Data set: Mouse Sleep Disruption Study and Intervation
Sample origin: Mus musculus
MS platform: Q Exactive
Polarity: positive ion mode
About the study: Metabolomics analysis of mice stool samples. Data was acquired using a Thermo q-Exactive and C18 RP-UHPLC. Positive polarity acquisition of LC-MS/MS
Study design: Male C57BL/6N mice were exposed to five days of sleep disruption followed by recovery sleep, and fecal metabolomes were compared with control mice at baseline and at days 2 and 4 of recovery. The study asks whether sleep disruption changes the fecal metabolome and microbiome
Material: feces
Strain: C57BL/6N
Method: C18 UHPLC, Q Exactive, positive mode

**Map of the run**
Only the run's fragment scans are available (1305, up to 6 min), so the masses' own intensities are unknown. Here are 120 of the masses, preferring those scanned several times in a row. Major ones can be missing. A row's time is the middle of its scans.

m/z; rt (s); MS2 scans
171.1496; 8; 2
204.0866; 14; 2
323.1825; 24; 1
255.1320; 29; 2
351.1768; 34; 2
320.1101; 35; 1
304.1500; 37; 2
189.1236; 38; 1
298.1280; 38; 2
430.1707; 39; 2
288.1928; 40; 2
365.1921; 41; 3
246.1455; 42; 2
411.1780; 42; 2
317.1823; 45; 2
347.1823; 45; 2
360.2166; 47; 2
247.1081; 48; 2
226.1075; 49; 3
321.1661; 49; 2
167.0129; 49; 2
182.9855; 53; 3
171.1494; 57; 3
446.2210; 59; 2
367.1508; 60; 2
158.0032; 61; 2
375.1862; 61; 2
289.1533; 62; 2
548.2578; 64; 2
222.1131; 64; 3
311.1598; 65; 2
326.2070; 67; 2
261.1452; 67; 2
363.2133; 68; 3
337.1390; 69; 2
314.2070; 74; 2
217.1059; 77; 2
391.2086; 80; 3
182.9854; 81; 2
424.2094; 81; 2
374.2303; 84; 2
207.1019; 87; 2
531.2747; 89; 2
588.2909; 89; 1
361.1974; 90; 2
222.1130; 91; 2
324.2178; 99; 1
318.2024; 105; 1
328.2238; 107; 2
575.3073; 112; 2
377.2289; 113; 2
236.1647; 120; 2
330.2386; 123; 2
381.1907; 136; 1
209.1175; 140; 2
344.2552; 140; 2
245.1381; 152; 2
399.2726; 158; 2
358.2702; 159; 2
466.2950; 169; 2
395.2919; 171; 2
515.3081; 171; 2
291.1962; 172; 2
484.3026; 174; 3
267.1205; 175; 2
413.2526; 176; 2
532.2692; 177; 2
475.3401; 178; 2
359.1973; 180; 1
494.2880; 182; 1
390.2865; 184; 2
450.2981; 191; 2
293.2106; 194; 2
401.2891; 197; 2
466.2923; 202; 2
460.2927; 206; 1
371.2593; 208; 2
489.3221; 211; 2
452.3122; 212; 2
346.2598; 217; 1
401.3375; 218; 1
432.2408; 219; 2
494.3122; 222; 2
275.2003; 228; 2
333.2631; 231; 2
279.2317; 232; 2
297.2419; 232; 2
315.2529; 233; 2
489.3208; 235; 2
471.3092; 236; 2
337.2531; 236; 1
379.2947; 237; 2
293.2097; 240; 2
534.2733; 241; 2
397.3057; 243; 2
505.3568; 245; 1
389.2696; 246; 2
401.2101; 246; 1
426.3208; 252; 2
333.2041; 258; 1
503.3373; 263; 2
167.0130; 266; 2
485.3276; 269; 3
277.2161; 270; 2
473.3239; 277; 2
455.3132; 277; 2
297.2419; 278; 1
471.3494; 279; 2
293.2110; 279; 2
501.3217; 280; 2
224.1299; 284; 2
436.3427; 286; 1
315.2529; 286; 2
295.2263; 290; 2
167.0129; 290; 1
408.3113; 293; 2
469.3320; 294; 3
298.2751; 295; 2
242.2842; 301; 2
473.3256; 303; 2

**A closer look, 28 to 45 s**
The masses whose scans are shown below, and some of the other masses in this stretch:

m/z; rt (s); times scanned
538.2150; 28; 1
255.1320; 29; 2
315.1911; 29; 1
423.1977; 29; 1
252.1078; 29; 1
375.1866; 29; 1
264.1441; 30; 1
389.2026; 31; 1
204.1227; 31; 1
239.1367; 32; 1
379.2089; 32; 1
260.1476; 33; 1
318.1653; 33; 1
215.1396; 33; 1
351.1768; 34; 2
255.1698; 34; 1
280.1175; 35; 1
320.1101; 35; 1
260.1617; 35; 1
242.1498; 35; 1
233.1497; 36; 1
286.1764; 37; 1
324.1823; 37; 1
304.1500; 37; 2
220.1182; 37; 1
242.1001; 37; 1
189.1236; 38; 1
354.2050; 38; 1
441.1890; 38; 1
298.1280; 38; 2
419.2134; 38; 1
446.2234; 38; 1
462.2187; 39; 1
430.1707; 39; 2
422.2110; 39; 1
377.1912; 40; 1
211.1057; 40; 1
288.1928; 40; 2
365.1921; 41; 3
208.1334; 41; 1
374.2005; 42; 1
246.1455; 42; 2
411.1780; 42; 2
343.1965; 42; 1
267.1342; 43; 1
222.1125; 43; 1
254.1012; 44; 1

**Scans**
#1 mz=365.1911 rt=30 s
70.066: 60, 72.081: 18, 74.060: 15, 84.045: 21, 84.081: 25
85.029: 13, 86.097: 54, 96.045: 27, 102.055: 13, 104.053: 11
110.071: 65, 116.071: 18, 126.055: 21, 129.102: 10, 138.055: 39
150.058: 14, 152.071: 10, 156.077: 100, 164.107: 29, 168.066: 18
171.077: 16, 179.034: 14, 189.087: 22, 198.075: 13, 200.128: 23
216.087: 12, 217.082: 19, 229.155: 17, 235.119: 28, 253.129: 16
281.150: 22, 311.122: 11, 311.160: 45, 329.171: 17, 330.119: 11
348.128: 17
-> Ion C15H29N2O8+, likely [M+H]+ of C15H28N2O8; structure open. This scan alone may not settle the call.
Peak assignments:
329.171 = C15H25N2O6+ (2 H2O lost)
311.160 = C15H23N2O5+ (3 H2O lost)
281.150 = C14H21N2O4+
253.129 = C10H21O7+
235.119 = C10H19O6+
229.155 = C11H21N2O3+
217.082 = C8H13N2O5+
216.087 = C9H14NO5+
200.128 = C10H18NO3+
198.075 = C9H12NO4+
189.087 = C7H13N2O4+
179.034 = C9H7O4+
171.077 = C7H11N2O3+
168.066 = C8H10NO3+
164.107 = C10H14NO+
152.071 = C8H10NO2+
138.055 = C7H8NO2+
129.102 = C6H13N2O+
126.055 = C6H8NO2+
116.071 = C5H10NO2+
102.055 = C4H8NO2+
96.045 = C5H6NO+
86.097 = C5H12N+
85.029 = C4H5O2+
84.081 = C5H10N+
84.045 = C4H6NO+
74.060 = C3H8NO+
72.081 = C4H10N+
70.066 = C4H8N+

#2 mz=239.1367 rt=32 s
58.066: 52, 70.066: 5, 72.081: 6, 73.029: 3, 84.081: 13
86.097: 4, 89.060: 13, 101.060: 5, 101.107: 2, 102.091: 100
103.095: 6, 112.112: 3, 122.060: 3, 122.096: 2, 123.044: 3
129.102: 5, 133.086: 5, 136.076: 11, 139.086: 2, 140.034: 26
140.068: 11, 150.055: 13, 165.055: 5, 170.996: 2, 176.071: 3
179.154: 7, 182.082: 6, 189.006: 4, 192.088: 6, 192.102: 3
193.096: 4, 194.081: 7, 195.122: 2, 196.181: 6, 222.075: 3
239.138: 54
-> Ion C10H20N2NaO3+, likely [M+Na]+ of C10H20N2O3; structure open. This scan alone may not settle the call.
Peak assignments:
239.138 = C10H20N2NaO3+ precursor
140.068 = C5H11NNaO2+ (C5H9NO lost)
136.076 = C8H10NO+
133.086 = C6H13O3+
129.102 = C6H13N2O+
102.091 = C5H12NO+
101.060 = C5H9O2+
89.060 = C4H9O2+
86.097 = C5H12N+
84.081 = C5H10N+
72.081 = C4H10N+
70.066 = C4H8N+
58.066 = C3H8N+

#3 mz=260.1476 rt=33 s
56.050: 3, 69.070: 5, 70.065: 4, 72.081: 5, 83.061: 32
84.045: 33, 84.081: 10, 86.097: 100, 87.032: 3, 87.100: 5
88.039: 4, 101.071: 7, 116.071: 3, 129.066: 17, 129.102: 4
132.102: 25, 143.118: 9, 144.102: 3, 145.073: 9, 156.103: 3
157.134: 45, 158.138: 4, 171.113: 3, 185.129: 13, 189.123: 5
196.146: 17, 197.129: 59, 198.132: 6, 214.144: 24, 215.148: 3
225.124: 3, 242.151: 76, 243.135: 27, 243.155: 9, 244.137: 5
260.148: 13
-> Ion formula probably C12H22NO5+. Much of the strong signal is not assigned to this ion.

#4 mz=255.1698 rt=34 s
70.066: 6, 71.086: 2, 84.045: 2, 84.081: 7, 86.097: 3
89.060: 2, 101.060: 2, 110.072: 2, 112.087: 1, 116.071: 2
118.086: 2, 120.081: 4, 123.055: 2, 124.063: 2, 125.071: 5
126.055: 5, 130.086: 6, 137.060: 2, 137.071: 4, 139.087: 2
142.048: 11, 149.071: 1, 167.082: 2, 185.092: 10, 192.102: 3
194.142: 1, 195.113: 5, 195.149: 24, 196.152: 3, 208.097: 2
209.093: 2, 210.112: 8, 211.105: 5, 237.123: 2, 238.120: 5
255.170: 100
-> Ion formula probably C13H23N2O3+. Another ion of the same compound would help confirm this.
Peak assignments:
255.170 = C13H23N2O3+ precursor
210.112 = C11H16NO3+ (C2H7N lost)
195.149 = C11H19N2O+ (C2H4O2 lost)
195.113 = C10H15N2O2+ (C3H8O lost)
192.102 = C11H14NO2+
185.092 = C8H13N2O3+ (C5H10 lost)
167.082 = C8H11N2O2+ (C5H12O lost)
139.087 = C7H11N2O+
137.071 = C7H9N2O+
137.060 = C8H9O2+
130.086 = C6H12NO2+
126.055 = C6H8NO2+
125.071 = C6H9N2O+
123.055 = C6H7N2O+
120.081 = C8H10N+
118.086 = C5H12NO2+
116.071 = C5H10NO2+
101.060 = C5H9O2+
86.097 = C5H12N+
84.081 = C5H10N+
84.045 = C4H6NO+
71.086 = C5H11+
70.066 = C4H8N+

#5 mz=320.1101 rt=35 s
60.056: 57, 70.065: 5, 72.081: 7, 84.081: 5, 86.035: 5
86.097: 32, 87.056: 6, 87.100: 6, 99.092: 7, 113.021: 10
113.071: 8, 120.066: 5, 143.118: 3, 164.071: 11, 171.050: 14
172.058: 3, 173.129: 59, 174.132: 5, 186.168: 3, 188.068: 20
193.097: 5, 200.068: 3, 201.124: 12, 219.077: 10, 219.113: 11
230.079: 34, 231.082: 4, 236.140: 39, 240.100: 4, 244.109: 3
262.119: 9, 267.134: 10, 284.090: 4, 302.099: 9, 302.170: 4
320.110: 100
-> Ion formula probably C14H19NNaO6+.
Peak assignments:
320.110 = C14H19NNaO6+ precursor
302.099 = C14H17NNaO5+ (H2O lost)
262.119 = C13H19NaO4+•
240.100 = C13H15NNaO2+ (CH4O4 lost)
230.079 = C11H13NNaO3+ (C3H6O3 lost)
200.068 = C10H11NNaO2+
188.068 = C9H11NNaO2+
172.058 = C5H11NNaO4+
164.071 = C9H10NO2+
120.066 = C4H10NO3+
113.021 = C3H6NaO3+
86.097 = C5H12N+
84.081 = C5H10N+
72.081 = C4H10N+
70.065 = C4H8N+

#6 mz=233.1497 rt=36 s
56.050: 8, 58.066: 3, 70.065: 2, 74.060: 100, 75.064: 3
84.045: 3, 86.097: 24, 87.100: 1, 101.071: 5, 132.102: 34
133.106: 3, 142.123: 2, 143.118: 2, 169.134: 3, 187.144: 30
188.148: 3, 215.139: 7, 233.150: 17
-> Ion C10H21N2O4+, likely [M+H]+ of C10H20N2O4; structure open.
Peak assignments:
233.150 = C10H21N2O4+ precursor
215.139 = C10H19N2O3+ (H2O lost)
187.144 = C9H19N2O2+ (CH2O2 lost)
132.102 = C6H14NO2+
101.071 = C4H9N2O+
86.097 = C5H12N+
74.060 = C3H8NO+
56.050 = C3H6N+

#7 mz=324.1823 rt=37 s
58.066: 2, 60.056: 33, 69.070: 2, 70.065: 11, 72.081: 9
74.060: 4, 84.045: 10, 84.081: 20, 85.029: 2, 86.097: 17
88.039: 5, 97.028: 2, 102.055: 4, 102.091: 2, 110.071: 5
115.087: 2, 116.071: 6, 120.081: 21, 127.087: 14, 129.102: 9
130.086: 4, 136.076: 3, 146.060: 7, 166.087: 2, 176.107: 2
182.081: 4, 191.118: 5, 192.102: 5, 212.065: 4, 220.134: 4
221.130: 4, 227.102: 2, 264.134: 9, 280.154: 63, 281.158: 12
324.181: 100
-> By mass alone: 136.076 C8H10NO+, 120.081 C8H10N+, 116.071 C5H10NO2+, 102.055 C4H8NO2+, 88.039 C3H6NO2+, 86.097 C5H12N+, 84.081 C5H10N+, 84.045 C4H6NO+, 74.060 C3H8NO+, 72.081 C4H10N+, 70.065 C4H8N+. Commonly read as 120.081 (phenylalanine immonium), 86.097 (leucine or isoleucine immonium), 84.081 (lysine or pipecolate immonium), though other structures fit. Tentative formulas, best first: C17H26NO5+ 0.09. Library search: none.

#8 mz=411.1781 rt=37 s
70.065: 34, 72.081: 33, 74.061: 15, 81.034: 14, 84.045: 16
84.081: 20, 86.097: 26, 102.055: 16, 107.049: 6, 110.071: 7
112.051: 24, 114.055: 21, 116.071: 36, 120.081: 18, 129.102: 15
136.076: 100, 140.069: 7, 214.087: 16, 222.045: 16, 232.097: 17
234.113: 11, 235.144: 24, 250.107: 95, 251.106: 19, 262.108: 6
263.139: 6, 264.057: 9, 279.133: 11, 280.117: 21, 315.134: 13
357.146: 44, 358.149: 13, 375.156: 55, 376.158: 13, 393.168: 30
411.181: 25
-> Ion C19H27N2O8+, likely [M+H]+ of C19H26N2O8; structure open.
Peak assignments:
411.181 = C19H27N2O8+ precursor
393.168 = C19H25N2O7+ (H2O lost)
375.156 = C19H23N2O6+ (2 H2O lost)
357.146 = C19H21N2O5+ (3 H2O lost)
315.134 = C17H19N2O4+
280.117 = C14H18NO5+
279.133 = C14H19N2O4+
263.139 = C14H19N2O3+
262.108 = C14H16NO4+
251.106 = C17H15O2+
250.107 = C13H16NO4+
235.144 = C13H19N2O2+
234.113 = C13H16NO3+
232.097 = C13H14NO3+
214.087 = C13H12NO2+
136.076 = C8H10NO+
129.102 = C6H13N2O+
120.081 = C8H10N+
116.071 = C5H10NO2+
114.055 = C5H8NO2+
107.049 = C7H7O+
102.055 = C4H8NO2+
86.097 = C5H12N+
84.081 = C5H10N+
84.045 = C4H6NO+
81.034 = C5H5O+
74.061 = C3H8NO+
72.081 = C4H10N+
70.065 = C4H8N+
Chance of each structure for C19H26N2O8 [M+H]+:
O=C(O)C1CCCN1C(=O)C(Cc1ccc(O)cc1)NCC1(O)OCC(O)C1O (in silico), p=0.17
none of these, p=0.83

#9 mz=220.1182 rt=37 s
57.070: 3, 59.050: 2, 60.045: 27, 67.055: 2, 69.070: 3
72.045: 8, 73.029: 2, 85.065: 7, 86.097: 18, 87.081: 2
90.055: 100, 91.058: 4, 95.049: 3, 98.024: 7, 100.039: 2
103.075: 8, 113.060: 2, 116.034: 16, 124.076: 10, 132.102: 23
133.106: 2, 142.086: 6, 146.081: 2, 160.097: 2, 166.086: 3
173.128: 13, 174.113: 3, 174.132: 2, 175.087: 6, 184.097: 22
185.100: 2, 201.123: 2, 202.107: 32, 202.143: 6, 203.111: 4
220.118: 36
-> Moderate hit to pantothenic acid, CC(C)(CO)C(O)C(=O)NCCC(=O)O; C9H17NO5 as [M+H]+. The formula is firmer than the structure.
Peak assignments:
220.118 = C9H18NO5+ precursor
202.107 = C9H16NO4+ (H2O lost)
184.097 = C9H14NO3+ (2 H2O lost)
174.113 = C8H16NO3+ (CH2O2 lost)
166.086 = C9H12NO2+ (3 H2O lost)
160.097 = C7H14NO3+ (C2H4O2 lost)
142.086 = C7H12NO2+ (C2H6O3 lost)
124.076 = C7H10NO+
116.034 = C4H6NO3+
113.060 = C6H9O2+
103.075 = C5H11O2+
100.039 = C4H6NO2+
98.024 = C4H4NO2+
95.049 = C6H7O+
90.055 = C3H8NO2+
87.081 = C5H11O+
86.097 = C5H12N+
85.065 = C5H9O+
73.029 = C3H5O2+
72.045 = C3H6NO+
69.070 = C5H9+
67.055 = C5H7+
59.050 = C3H7O+
57.070 = C4H9+

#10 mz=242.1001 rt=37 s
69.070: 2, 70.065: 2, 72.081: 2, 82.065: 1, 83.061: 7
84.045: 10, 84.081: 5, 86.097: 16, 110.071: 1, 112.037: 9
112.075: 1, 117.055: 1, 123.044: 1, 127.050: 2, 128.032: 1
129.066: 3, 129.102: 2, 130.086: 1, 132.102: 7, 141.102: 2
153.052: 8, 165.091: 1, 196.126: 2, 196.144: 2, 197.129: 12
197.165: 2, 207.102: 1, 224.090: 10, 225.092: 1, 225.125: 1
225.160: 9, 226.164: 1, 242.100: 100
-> Appears at about the same time as scan 9, and together they fit one molecule, C9H17NO5, as [M+H]+ there and [M+Na]+ here. Tentatively pantothenic acid, CC(C)(CO)C(O)C(=O)NCCC(=O)O (C9H17NO5, [M+Na]+).
Peak assignments:
242.100 = C9H17NNaO5+ precursor
224.090 = C9H15NNaO4+ (H2O lost)
153.052 = C6H10NaO3+ (C3H7NO2 lost)
132.102 = C6H14NO2+
130.086 = C6H12NO2+
128.032 = C3H7NNaO3+
123.044 = C7H7O2+
117.055 = C5H9O3+
112.075 = C6H10NO+
112.037 = C3H7NNaO2+
86.097 = C5H12N+
84.081 = C5H10N+
84.045 = C4H6NO+
82.065 = C5H8N+
72.081 = C4H10N+
70.065 = C4H8N+
69.070 = C5H9+
Chance of each structure for C9H17NO5 [M+Na]+:
pantothenic acid, CC(C)(CO)C(O)C(=O)NCCC(=O)O, p=0.58
none of these, p=0.42

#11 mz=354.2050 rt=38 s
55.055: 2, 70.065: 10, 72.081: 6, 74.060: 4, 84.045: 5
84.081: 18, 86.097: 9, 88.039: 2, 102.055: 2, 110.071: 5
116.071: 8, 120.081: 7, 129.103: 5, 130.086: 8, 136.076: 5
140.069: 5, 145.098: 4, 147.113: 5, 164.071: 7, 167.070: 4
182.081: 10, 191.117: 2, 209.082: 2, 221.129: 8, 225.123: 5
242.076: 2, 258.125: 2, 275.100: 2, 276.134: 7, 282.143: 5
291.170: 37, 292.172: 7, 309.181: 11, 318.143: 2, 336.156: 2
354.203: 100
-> By mass alone: 120.081 C8H10N+, 116.071 C5H10NO2+, 86.097 C5H12N+, 84.081 C5H10N+, 84.045 C4H6NO+, 74.060 C3H8NO+, 72.081 C4H10N+, 70.065 C4H8N+, 55.055 C4H7+. Commonly read as 120.081 (phenylalanine immonium), 86.097 (leucine or isoleucine immonium), 84.081 (lysine or pipecolate immonium), though other structures fit. No confident formula. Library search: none.

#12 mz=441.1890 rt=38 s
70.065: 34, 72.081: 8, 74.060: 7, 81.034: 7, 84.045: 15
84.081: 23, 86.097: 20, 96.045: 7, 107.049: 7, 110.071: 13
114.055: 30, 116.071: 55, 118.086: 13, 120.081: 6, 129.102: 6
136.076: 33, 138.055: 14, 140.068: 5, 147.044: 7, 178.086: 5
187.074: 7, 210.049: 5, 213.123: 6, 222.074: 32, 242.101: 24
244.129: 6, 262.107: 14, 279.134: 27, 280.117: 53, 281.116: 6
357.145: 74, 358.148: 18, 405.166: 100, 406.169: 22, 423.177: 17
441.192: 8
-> Ion formula probably C20H29N2O9+.
Peak assignments:
441.192 = C20H29N2O9+ precursor
423.177 = C20H27N2O8+ (H2O lost)
405.166 = C20H25N2O7+ (2 H2O lost)
357.145 = C19H21N2O5+
281.116 = C18H17O3+
280.117 = C14H18NO5+
279.134 = C14H19N2O4+
262.107 = C14H16NO4+
242.101 = C11H16NO5+
213.123 = C10H17N2O3+
178.086 = C10H12NO2+
147.044 = C9H7O2+
138.055 = C7H8NO2+
136.076 = C8H10NO+
129.102 = C6H13N2O+
120.081 = C8H10N+
118.086 = C5H12NO2+
116.071 = C5H10NO2+
114.055 = C5H8NO2+
107.049 = C7H7O+
96.045 = C5H6NO+
86.097 = C5H12N+
84.081 = C5H10N+
84.045 = C4H6NO+
81.034 = C5H5O+
74.060 = C3H8NO+
72.081 = C4H10N+
70.065 = C4H8N+
Chance of each structure for C20H28N2O9 [M+H]+:
O=C(CNC(Cc1ccc(O)cc1)C(=O)N1CCCC1C(=O)O)C(O)C(O)C(O)CO (in silico), p=0.08
NC(Cc1ccc(O)cc1)C(=O)N1CCCC1C(=O)OCC1OC(O)C(O)C(O)C1O, p=0.05
O=C(O)C1CCCN1C(=O)C(Cc1ccc(O)cc1)NCC1(O)OC(CO)C(O)C1O (in silico), p=0.03
none of these, p=0.84

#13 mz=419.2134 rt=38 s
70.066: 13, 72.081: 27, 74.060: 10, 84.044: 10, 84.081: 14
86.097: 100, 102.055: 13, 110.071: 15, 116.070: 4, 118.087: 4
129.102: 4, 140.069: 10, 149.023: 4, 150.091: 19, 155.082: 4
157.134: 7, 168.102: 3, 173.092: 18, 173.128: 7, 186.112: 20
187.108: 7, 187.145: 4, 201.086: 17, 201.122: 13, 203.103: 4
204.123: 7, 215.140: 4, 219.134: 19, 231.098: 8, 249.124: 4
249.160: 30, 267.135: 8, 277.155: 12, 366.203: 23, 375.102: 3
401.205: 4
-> Ion C17H31N4O8+, likely [M+H]+ of C17H30N4O8; structure open. This scan alone may not settle the call.
Peak assignments:
277.155 = C15H21N2O3+
267.135 = C13H19N2O4+
249.160 = C14H21N2O2+
231.098 = C9H15N2O5+
219.134 = C9H19N2O4+
215.140 = C10H19N2O3+
204.123 = C9H18NO4+
201.122 = C9H17N2O3+
201.086 = C8H13N2O4+
187.145 = C9H19N2O2+
187.108 = C8H15N2O3+
186.112 = C9H16NO3+
173.128 = C8H17N2O2+
173.092 = C7H13N2O3+
157.134 = C8H17N2O+
155.082 = C7H11N2O2+
150.091 = C9H12NO+
129.102 = C6H13N2O+
110.071 = C5H8N3+
102.055 = C4H8NO2+
86.097 = C5H12N+
84.081 = C5H10N+
84.044 = C4H6NO+
74.060 = C3H8NO+
72.081 = C4H10N+
70.066 = C4H8N+

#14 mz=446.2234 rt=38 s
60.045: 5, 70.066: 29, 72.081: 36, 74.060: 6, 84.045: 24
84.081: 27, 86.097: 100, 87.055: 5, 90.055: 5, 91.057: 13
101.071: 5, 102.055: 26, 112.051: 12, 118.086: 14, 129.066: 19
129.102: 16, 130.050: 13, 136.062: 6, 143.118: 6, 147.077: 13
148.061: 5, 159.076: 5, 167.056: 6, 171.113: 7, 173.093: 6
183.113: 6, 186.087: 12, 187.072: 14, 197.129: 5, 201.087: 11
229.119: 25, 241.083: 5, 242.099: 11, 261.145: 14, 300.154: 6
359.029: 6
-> Ion C18H32N5O8+, likely [M+H]+ of C18H31N5O8; structure open.
Peak assignments:
261.145 = C11H21N2O5+
242.099 = C6H16N3O7+
241.083 = C10H13N2O5+
229.119 = C10H17N2O4+
201.087 = C8H13N2O4+
197.129 = C10H17N2O2+
187.072 = C7H11N2O4+
186.087 = C7H12N3O3+
183.113 = C9H15N2O2+
173.093 = C7H13N2O3+
171.113 = C8H15N2O2+
159.076 = C6H11N2O3+
148.061 = C5H10NO4+
147.077 = C5H11N2O3+
143.118 = C7H15N2O+
136.062 = C5H6N5+
130.050 = C5H8NO3+
129.102 = C6H13N2O+
129.066 = C5H9N2O2+
118.086 = C5H12NO2+
112.051 = C4H6N3O+
102.055 = C4H8NO2+
101.071 = C4H9N2O+
90.055 = C3H8NO2+
87.055 = C3H7N2O+
86.097 = C5H12N+
84.081 = C5H10N+
84.045 = C4H6NO+
74.060 = C3H8NO+
72.081 = C4H10N+
70.066 = C4H8N+
60.045 = C2H6NO+

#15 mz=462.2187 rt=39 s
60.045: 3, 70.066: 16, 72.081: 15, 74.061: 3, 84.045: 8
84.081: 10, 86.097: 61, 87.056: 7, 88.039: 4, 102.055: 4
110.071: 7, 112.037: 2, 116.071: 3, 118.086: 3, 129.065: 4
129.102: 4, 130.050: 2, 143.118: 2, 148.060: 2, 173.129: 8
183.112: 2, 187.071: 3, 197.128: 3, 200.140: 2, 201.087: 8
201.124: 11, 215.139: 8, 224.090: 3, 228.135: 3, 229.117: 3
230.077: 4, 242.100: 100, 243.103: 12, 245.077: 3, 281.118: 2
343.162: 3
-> Ion formula probably C18H32N5O9+.
Peak assignments:
230.077 = C8H12N3O5+
215.139 = C10H19N2O3+
201.124 = C9H17N2O3+
201.087 = C8H13N2O4+
173.129 = C8H17N2O2+
129.102 = C6H13N2O+
110.071 = C5H8N3+
87.056 = C3H7N2O+
86.097 = C5H12N+
84.081 = C5H10N+
84.045 = C4H6NO+
72.081 = C4H10N+
70.066 = C4H8N+

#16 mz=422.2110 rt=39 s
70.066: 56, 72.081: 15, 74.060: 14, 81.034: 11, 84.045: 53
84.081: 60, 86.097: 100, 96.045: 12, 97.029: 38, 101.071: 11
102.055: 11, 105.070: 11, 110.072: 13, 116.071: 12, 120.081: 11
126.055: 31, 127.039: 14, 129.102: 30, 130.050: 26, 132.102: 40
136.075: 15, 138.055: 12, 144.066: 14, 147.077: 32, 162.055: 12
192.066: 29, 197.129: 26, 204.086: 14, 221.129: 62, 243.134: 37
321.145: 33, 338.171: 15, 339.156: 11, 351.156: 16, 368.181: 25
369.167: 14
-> Neutral losses: 3 H2O to 368.181. By mass alone: 144.066 C6H10NO3+, 130.050 C5H8NO3+, 120.081 C8H10N+, 116.071 C5H10NO2+, 105.070 C8H9+, 102.055 C4H8NO2+, 101.071 C4H9N2O+, 86.097 C5H12N+, 84.081 C5H10N+, 84.045 C4H6NO+, 74.060 C3H8NO+, 72.081 C4H10N+, 70.066 C4H8N+. Commonly read as 86.097 (leucine or isoleucine immonium), 84.081 (lysine or pipecolate immonium), 84.045 (glutamate or glutamine fragment), though other structures fit. Tentative formulas, best first: C21H32N3O4S+ 0.22. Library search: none.

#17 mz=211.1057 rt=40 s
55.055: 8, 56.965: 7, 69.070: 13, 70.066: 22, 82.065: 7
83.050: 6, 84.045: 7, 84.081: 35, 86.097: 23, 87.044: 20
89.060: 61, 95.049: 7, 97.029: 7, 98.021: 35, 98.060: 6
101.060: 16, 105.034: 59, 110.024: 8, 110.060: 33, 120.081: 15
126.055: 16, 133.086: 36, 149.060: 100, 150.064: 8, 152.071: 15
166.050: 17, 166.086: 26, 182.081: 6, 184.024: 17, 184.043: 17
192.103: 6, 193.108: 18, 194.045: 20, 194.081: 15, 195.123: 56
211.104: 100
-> Ion formula probably C8H16N2NaO3+.
Peak assignments:
211.104 = C8H16N2NaO3+ precursor
152.071 = C8H10NO2+
133.086 = C6H13O3+ (C2H3N2Na lost)
126.055 = C6H8NO2+
120.081 = C8H10N+
110.060 = C6H8NO+
110.024 = C5H4NO2+
105.034 = C7H5O+
101.060 = C5H9O2+
98.060 = C5H8NO+
98.021 = C2H5NNaO2+
97.029 = C5H5O2+
95.049 = C6H7O+
89.060 = C4H9O2+
87.044 = C4H7O2+
86.097 = C5H12N+
84.081 = C5H10N+
84.045 = C4H6NO+
83.050 = C5H7O+
82.065 = C5H8N+
70.066 = C4H8N+
69.070 = C5H9+
55.055 = C4H7+

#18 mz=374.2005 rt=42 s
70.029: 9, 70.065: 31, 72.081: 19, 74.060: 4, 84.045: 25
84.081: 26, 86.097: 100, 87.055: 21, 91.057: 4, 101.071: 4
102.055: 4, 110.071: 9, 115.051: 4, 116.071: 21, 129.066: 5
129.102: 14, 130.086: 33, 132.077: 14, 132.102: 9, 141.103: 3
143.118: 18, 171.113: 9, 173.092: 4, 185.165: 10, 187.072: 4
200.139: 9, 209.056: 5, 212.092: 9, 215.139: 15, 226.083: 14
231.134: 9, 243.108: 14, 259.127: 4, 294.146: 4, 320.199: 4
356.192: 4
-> By mass alone: 116.071 C5H10NO2+, 87.055 C3H7N2O+, 86.097 C5H12N+, 84.081 C5H10N+, 84.045 C4H6NO+, 72.081 C4H10N+, 70.065 C4H8N+, 70.029 C3H4NO+. Commonly read as 86.097 (leucine or isoleucine immonium), 84.081 (lysine or pipecolate immonium), 84.045 (glutamate or glutamine fragment), though other structures fit. No confident formula. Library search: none.

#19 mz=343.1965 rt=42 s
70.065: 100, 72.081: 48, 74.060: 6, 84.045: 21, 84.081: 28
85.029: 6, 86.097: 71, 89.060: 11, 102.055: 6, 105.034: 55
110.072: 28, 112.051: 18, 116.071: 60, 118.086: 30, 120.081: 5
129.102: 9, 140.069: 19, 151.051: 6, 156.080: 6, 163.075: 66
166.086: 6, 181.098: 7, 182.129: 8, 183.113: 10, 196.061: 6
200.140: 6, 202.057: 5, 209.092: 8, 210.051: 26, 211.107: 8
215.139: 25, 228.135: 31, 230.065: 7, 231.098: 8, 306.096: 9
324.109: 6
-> [M+H]+ of C15H26N4O5; a weak lead is Leu-Asn-Pro, CC(C)CC(N)C(=O)NC(CC(N)=O)C(=O)N1CCCC1C(=O)O or something close to it.
Peak assignments:
231.098 = C9H15N2O5+
228.135 = C10H18N3O3+
215.139 = C10H19N2O3+
211.107 = C10H15N2O3+
209.092 = C10H13N2O3+
200.140 = C9H18N3O2+
196.061 = C9H10NO4+
183.113 = C9H15N2O2+
182.129 = C9H16N3O+
181.098 = C9H13N2O2+
166.086 = C9H12NO2+
163.075 = C10H11O2+
156.080 = C11H10N+
151.051 = C7H7N2O2+
140.069 = C5H8N4O+•
129.102 = C6H13N2O+
120.081 = C8H10N+
118.086 = C5H12NO2+
116.071 = C5H10NO2+
112.051 = C4H6N3O+
110.072 = C5H8N3+
105.034 = C7H5O+
102.055 = C4H8NO2+
89.060 = C4H9O2+
86.097 = C5H12N+
85.029 = C4H5O2+
84.081 = C5H10N+
84.045 = C4H6NO+
74.060 = C3H8NO+
72.081 = C4H10N+
70.065 = C4H8N+
Chance of each structure for C15H26N4O5 [M+H]+:
Leu-Asn-Pro, CC(C)CC(N)C(=O)NC(CC(N)=O)C(=O)N1CCCC1C(=O)O, p=0.12
Ile-Asn-Pro, CCC(C)C(N)C(=O)NC(CC(N)=O)C(=O)N1CCCC1C(=O)O, p=0.06
none of these, p=0.82

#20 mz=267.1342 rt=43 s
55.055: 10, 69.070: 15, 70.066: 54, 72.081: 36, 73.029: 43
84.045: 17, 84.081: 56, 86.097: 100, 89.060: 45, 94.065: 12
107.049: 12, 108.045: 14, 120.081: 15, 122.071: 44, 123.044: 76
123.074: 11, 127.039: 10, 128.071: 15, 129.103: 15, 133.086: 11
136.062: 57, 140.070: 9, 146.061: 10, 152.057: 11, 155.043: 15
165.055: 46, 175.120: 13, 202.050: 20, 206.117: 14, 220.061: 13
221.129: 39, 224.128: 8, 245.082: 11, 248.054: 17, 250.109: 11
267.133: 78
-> Ion C13H19N2O4+, likely [M+H]+ of C13H18N2O4; structure open.
Peak assignments:
267.133 = C13H19N2O4+ precursor
250.109 = C13H16NO4+ (NH3 lost)
224.128 = C12H18NO3+ (HNCO lost)
221.129 = C12H17N2O2+ (CH2O2 lost)
206.117 = C12H16NO2+ (CH3NO2 lost)
165.055 = C9H9O3+
146.061 = C9H8NO+
140.070 = C7H10NO2+
133.086 = C6H13O3+
129.103 = C6H13N2O+
128.071 = C6H10NO2+
127.039 = C6H7O3+
123.044 = C7H7O2+
120.081 = C8H10N+
108.045 = C6H6NO+
107.049 = C7H7O+
94.065 = C6H8N+
89.060 = C4H9O2+
86.097 = C5H12N+
84.081 = C5H10N+
84.045 = C4H6NO+
73.029 = C3H5O2+
72.081 = C4H10N+
70.066 = C4H8N+
69.070 = C5H9+
55.055 = C4H7+

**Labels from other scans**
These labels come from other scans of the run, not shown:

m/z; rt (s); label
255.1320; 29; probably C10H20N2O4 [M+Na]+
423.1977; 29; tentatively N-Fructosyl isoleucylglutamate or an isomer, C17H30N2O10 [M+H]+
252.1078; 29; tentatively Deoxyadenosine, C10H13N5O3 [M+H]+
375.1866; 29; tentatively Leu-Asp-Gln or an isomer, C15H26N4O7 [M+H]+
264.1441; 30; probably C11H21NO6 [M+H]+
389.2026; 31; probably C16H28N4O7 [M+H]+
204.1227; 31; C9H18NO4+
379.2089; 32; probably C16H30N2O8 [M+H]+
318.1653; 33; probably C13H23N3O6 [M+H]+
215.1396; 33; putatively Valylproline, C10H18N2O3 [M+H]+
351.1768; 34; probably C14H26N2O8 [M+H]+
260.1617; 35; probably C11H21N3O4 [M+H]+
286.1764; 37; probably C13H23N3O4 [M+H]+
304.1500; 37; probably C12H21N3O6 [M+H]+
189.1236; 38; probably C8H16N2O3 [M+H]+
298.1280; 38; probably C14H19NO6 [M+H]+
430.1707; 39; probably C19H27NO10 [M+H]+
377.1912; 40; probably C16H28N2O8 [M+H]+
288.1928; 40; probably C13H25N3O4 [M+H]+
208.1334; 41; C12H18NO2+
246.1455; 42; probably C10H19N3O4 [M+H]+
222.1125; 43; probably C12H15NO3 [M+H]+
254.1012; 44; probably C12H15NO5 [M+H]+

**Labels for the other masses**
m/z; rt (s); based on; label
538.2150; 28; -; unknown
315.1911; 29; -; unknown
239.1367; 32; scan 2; probably C10H20N2O3 [M+Na]+
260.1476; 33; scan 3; tentatively C12H22NO5+ (the spectrum may be mixed)
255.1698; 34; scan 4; tentatively C13H23N2O3+
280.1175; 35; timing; probably [M+H-H2O]+ of the molecule that gives 298.1280 (C14H19NO6)
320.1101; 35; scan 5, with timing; probably [M+Na]+ of the molecule that gives 298.1280 (C14H19NO6)
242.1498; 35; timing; probably [M+H-H2O]+ of the molecule that gives 260.1617 (C11H21N3O4)
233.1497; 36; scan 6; probably C10H20N2O4 [M+H]+
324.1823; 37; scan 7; unknown
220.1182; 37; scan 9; tentatively pantothenic acid or an isomer, C9H17NO5 [M+H]+
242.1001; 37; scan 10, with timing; probably [M+Na]+ of the molecule that gives 220.1182 (tentatively pantothenic acid or an isomer)
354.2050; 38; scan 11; unknown
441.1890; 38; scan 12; tentatively C20H29N2O9+
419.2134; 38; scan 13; probably C17H30N4O8 [M+H]+
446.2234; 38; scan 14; probably C18H31N5O8 [M+H]+
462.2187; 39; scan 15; tentatively C18H32N5O9+
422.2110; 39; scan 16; unknown
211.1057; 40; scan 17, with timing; probably [M+Na]+ of the molecule that gives 189.1236 (C8H16N2O3)
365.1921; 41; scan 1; probably C15H28N2O8 [M+H]+
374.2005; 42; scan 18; unknown
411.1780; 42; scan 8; probably C19H26N2O8 [M+H]+
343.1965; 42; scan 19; tentatively Leu-Asn-Pro or an isomer, C15H26N4O5 [M+H]+
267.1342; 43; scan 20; probably C13H18N2O4 [M+H]+

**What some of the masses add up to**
- At 35 s, 2 masses probably come from one molecule, C11H21N3O4: 260.1617 [M+H]+ and 242.1498 [M+H-H2O]+.
- At 37 s, 2 masses probably come from one molecule, tentatively pantothenic acid or an isomer (C9H17NO5): 220.1182 [M+H]+ and 242.1001 [M+Na]+.
- At 38 s, 2 masses probably come from one molecule, C8H16N2O3: 189.1236 [M+H]+ and 211.1057 [M+Na]+.
- At 38 s, 3 masses probably come from one molecule, C14H19NO6: 298.1280 [M+H]+, 320.1101 [M+Na]+ and 280.1175 [M+H-H2O]+.